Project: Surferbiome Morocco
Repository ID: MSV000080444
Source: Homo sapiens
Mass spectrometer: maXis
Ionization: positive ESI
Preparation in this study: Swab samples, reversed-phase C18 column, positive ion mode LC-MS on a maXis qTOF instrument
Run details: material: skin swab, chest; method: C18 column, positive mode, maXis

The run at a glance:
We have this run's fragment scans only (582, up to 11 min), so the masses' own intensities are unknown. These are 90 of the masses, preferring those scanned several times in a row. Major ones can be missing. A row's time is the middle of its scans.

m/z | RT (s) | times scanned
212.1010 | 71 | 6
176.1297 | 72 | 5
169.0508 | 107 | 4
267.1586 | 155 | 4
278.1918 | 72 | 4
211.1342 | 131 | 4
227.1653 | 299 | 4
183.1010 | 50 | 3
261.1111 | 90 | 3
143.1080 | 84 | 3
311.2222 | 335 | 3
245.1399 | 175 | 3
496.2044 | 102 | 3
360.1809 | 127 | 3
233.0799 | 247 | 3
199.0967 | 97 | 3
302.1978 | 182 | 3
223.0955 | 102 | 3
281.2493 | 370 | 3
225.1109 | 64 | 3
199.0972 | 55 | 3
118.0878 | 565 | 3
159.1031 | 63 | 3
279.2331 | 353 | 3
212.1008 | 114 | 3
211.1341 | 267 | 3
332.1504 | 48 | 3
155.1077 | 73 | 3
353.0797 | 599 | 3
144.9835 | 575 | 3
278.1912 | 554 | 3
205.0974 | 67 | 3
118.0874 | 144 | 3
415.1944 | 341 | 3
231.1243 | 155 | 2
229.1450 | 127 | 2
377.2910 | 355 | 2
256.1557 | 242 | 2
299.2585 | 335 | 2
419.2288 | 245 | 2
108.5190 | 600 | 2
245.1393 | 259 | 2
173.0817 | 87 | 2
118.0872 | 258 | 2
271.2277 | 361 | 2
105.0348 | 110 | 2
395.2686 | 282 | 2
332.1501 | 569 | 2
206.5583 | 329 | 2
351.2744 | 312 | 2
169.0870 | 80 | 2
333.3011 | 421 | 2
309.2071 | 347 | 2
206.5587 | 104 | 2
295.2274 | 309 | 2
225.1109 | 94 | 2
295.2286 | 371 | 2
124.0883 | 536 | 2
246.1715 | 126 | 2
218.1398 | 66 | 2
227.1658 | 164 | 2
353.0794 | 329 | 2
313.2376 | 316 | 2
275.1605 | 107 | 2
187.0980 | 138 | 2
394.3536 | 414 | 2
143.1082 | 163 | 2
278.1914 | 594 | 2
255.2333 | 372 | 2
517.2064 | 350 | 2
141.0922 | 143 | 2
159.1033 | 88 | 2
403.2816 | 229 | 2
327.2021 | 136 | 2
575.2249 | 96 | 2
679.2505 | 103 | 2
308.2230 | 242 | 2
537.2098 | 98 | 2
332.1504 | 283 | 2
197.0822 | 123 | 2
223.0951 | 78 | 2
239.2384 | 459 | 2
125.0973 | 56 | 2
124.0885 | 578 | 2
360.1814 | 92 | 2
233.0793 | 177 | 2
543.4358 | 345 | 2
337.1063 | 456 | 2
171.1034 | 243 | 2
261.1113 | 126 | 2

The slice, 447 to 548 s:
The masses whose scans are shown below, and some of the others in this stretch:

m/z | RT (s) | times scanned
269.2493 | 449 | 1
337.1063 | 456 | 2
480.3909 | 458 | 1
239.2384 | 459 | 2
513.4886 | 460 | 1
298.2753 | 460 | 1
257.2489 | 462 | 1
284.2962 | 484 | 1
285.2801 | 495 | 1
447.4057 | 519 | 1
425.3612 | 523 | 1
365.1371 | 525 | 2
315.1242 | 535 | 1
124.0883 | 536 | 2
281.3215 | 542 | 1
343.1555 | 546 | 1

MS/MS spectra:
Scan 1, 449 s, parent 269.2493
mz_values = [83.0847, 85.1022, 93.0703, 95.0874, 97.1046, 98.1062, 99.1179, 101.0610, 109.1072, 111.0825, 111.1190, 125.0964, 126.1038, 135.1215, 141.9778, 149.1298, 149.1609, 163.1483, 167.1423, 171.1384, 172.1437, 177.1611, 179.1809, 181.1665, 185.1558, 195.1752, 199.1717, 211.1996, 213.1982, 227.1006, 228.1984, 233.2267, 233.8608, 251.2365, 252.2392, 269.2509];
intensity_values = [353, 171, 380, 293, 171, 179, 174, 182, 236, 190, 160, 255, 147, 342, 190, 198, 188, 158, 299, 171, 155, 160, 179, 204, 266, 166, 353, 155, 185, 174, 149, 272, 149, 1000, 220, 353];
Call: Composition C17H33O2+; not identified further.

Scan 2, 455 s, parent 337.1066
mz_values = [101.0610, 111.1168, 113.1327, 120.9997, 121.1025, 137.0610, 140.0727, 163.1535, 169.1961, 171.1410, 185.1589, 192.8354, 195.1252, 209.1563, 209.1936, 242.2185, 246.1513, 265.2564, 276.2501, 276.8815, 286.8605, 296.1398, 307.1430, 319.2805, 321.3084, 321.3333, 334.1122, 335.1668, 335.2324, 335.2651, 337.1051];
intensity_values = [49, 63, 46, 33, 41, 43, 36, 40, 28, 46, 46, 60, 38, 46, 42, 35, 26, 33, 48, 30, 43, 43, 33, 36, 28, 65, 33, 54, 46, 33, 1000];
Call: Composition C18H18NaO5+; not identified further. This ion alone may not settle the call.

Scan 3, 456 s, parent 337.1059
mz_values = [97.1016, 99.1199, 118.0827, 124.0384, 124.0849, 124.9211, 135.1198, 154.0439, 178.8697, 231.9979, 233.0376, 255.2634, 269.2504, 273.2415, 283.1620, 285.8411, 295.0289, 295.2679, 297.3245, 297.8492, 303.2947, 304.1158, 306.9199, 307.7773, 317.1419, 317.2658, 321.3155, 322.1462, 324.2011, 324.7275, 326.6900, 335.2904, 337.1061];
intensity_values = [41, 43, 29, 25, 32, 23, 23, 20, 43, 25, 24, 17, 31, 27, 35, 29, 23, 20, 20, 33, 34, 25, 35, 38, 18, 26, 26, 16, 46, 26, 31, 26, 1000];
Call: Best ion formula, uncertain: C18H18NaO5+. This ion alone may not settle the call.

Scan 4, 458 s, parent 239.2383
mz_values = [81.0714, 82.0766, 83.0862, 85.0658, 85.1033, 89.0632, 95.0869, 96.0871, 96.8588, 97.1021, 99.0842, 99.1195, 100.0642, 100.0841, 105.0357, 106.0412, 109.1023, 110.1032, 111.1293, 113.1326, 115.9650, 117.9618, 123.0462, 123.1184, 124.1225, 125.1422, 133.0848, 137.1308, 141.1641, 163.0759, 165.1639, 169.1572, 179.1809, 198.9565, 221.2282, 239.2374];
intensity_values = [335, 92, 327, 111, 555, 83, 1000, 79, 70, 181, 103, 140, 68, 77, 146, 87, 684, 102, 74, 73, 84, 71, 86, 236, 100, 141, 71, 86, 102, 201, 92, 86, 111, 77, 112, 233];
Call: Composition C16H31O+; not identified further. Likely class: Fatty Acyls.

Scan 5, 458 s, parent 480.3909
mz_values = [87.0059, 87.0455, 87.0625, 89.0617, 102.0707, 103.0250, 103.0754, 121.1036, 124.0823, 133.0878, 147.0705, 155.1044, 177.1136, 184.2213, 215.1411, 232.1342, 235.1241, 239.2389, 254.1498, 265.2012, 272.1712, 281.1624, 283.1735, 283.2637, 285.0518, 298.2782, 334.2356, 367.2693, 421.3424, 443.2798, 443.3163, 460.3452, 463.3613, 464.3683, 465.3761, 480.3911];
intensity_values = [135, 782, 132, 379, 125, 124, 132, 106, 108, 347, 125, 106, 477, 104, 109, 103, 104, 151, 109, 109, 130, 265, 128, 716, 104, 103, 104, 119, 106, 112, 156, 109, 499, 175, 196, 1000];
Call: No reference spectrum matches. Formula: undetermined. Low-mass fragments fit 121.1036 C9H13+, 89.0617 C4H9O2+, 87.0455 C4H7O2+.

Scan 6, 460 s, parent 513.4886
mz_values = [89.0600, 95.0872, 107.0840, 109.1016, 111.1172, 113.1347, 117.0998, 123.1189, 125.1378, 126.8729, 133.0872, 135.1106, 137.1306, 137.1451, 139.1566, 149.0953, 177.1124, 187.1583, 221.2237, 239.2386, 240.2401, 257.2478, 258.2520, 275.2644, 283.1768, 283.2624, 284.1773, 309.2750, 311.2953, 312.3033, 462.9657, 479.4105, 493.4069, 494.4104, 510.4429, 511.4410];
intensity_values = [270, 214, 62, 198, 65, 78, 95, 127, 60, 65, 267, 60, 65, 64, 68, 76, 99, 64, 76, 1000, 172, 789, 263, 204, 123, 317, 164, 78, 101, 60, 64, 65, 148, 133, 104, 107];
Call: Composition C32H65O4+; not identified further. This scan alone may not settle the call.

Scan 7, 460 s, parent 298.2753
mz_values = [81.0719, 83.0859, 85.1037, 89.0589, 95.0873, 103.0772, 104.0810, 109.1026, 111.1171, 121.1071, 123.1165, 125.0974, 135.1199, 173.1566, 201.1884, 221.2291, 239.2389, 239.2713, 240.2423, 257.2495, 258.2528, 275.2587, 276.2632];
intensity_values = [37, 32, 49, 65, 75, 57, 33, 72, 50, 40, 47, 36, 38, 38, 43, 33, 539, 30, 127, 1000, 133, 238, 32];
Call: Composition C18H36NO2+; not identified further.

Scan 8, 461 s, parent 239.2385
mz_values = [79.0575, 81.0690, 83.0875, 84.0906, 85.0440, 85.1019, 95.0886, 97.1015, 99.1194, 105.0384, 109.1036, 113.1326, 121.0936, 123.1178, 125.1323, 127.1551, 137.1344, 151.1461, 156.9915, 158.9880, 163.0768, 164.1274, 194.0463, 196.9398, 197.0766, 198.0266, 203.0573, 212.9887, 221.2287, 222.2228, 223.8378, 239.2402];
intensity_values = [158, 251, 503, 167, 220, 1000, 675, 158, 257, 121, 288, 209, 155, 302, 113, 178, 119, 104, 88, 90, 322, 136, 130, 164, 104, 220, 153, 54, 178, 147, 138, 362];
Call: Composition C16H31O+; not identified further. This scan alone may not settle the call.

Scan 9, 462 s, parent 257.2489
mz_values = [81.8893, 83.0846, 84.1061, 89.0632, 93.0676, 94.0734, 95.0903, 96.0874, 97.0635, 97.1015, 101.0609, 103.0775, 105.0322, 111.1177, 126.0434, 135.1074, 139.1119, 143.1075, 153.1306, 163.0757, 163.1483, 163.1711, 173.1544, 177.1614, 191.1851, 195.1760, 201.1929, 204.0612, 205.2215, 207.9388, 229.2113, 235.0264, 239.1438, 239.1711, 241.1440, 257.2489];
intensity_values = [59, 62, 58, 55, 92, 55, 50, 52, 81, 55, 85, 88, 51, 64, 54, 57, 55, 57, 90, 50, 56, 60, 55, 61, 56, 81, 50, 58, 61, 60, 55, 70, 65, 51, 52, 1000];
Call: Best ion formula, uncertain: C16H33O2+.

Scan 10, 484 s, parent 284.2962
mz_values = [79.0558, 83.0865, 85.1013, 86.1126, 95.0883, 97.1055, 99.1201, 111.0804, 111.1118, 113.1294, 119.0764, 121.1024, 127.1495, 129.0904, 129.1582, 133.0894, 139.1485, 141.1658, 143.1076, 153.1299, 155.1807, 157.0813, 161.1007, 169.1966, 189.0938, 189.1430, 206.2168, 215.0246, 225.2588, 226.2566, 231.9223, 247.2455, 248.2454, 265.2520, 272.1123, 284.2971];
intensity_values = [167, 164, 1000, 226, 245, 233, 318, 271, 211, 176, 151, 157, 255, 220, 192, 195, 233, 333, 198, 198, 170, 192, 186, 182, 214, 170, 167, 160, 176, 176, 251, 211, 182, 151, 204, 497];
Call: Best ion formula, uncertain: C18H38NO+. Much of the strong signal is not assigned to this ion.

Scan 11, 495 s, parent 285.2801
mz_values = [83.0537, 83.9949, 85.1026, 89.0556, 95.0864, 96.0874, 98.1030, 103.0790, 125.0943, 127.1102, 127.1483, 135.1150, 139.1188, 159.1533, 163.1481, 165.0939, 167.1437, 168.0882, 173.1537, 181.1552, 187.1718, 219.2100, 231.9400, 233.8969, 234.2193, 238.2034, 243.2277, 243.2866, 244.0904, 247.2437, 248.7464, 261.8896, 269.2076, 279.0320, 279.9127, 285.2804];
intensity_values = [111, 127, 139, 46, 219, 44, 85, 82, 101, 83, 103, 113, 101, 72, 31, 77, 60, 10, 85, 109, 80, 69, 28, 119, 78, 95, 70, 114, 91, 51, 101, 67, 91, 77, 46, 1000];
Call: Best ion formula, uncertain: C18H37O2+.

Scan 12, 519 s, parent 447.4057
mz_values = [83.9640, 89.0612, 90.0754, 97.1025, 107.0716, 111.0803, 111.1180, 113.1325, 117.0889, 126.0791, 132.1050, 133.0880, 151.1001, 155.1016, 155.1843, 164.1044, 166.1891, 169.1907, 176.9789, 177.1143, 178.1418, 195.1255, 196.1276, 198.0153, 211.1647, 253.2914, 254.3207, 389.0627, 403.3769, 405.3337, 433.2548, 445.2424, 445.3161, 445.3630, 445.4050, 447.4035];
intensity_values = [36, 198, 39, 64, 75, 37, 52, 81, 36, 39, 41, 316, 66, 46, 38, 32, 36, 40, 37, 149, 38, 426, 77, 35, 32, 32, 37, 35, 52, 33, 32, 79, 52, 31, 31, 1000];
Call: Ion C26H55O5+, likely [M+H]+ of C26H54O5; structure open.
Structure candidates for C26H54O5 [M+H]+, most likely first: 2-[2-[2-(2-octadecoxyethoxy)ethoxy]ethoxy]ethanol, CCCCCCCCCCCCCCCCCCOCCOCCOCCOCCO: 0.49 | not listed: 0.51

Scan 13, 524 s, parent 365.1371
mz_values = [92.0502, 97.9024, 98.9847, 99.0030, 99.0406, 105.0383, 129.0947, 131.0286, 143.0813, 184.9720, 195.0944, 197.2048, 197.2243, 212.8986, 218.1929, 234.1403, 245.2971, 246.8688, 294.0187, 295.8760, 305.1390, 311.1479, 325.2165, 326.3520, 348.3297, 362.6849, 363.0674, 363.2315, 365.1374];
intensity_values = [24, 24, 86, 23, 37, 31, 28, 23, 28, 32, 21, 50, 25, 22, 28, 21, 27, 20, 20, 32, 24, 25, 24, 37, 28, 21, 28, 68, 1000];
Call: Best ion formula, uncertain: C20H22NaO5+. This ion alone may not settle the call.

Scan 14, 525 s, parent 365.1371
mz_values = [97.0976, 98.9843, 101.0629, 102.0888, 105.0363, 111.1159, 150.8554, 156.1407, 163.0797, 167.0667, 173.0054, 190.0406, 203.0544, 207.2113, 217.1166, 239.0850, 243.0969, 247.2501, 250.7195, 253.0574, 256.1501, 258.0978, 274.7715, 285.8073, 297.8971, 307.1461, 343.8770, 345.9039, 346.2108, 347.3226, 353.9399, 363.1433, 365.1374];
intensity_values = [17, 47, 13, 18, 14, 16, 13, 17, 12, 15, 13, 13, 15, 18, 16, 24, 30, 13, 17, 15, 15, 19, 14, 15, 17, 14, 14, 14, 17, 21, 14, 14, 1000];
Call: Composition C20H22NaO5+; not identified further. This ion alone may not settle the call.

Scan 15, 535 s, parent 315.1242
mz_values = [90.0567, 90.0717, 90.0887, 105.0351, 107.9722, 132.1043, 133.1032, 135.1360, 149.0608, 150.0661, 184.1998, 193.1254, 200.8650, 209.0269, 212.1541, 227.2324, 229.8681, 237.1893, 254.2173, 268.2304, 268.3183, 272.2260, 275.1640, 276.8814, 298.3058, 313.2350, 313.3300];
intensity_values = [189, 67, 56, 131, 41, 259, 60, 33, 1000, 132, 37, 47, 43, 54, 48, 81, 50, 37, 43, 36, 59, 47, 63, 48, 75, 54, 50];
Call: [M+H]+ of C18H18O5; a weak lead is Diethylene glycol dibenzoate, O=C(OCCOCCOC(=O)c1ccccc1)c1ccccc1 or something close to it.
Structure candidates for C18H18O5 [M+H]+, most likely first: Diethylene glycol dibenzoate, O=C(OCCOCCOC(=O)c1ccccc1)c1ccccc1: 0.43 | not listed: 0.57

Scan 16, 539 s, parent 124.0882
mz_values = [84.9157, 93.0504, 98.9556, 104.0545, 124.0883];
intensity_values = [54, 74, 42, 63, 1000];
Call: Best ion formula, uncertain: C6H10N3+. May be an in-source fragment.

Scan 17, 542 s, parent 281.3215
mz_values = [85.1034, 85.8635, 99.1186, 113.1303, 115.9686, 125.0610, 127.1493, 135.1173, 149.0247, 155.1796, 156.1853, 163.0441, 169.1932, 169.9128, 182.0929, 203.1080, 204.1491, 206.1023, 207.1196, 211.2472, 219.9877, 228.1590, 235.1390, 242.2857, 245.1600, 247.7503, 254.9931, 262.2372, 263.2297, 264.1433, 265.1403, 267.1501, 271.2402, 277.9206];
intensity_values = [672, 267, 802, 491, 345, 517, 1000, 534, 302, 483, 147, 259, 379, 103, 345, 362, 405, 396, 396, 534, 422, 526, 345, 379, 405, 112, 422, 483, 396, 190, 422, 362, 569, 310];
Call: Best ion formula, uncertain: C20H41+. Much of the strong signal is not assigned to this ion.

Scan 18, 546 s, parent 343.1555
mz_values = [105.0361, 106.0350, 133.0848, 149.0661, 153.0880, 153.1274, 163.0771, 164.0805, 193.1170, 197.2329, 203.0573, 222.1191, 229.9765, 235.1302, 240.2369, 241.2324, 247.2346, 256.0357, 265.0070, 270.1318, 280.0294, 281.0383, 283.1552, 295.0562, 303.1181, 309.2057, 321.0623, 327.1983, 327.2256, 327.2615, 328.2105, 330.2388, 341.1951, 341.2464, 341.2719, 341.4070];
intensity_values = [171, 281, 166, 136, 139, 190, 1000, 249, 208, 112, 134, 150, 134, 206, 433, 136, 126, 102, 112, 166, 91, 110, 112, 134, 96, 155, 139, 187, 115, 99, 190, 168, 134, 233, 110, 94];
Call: Best ion formula, uncertain: C20H23O5+. Much of the strong signal is not assigned to this ion.

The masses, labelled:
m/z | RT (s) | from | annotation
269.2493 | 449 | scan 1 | C17H33O2+
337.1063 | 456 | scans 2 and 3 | probably C18H18NaO5+
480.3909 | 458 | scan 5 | unknown
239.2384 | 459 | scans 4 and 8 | C16H31O+
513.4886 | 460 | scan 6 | probably C32H65O4+
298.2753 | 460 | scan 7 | C18H36NO2+
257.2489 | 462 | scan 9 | tentatively C16H33O2+
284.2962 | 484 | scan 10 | tentatively C18H38NO+ (the spectrum may be mixed)
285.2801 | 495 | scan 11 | tentatively C18H37O2+
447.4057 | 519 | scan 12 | probably C26H54O5 [M+H]+
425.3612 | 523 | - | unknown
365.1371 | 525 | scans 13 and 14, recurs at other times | tentatively C20H22NaO5+ (perhaps background, or a peak's tail)
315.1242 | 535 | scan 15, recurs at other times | tentatively Diethylene glycol dibenzoate or an isomer, C18H18O5 [M+H]+, usually a lab contaminant (perhaps background, or a peak's tail)
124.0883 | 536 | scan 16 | tentatively C6H10N3+
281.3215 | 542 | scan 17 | tentatively C20H41+ (the spectrum may be mixed)
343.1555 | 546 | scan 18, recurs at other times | tentatively C20H23O5+ (the spectrum may be mixed) (perhaps background, or a peak's tail)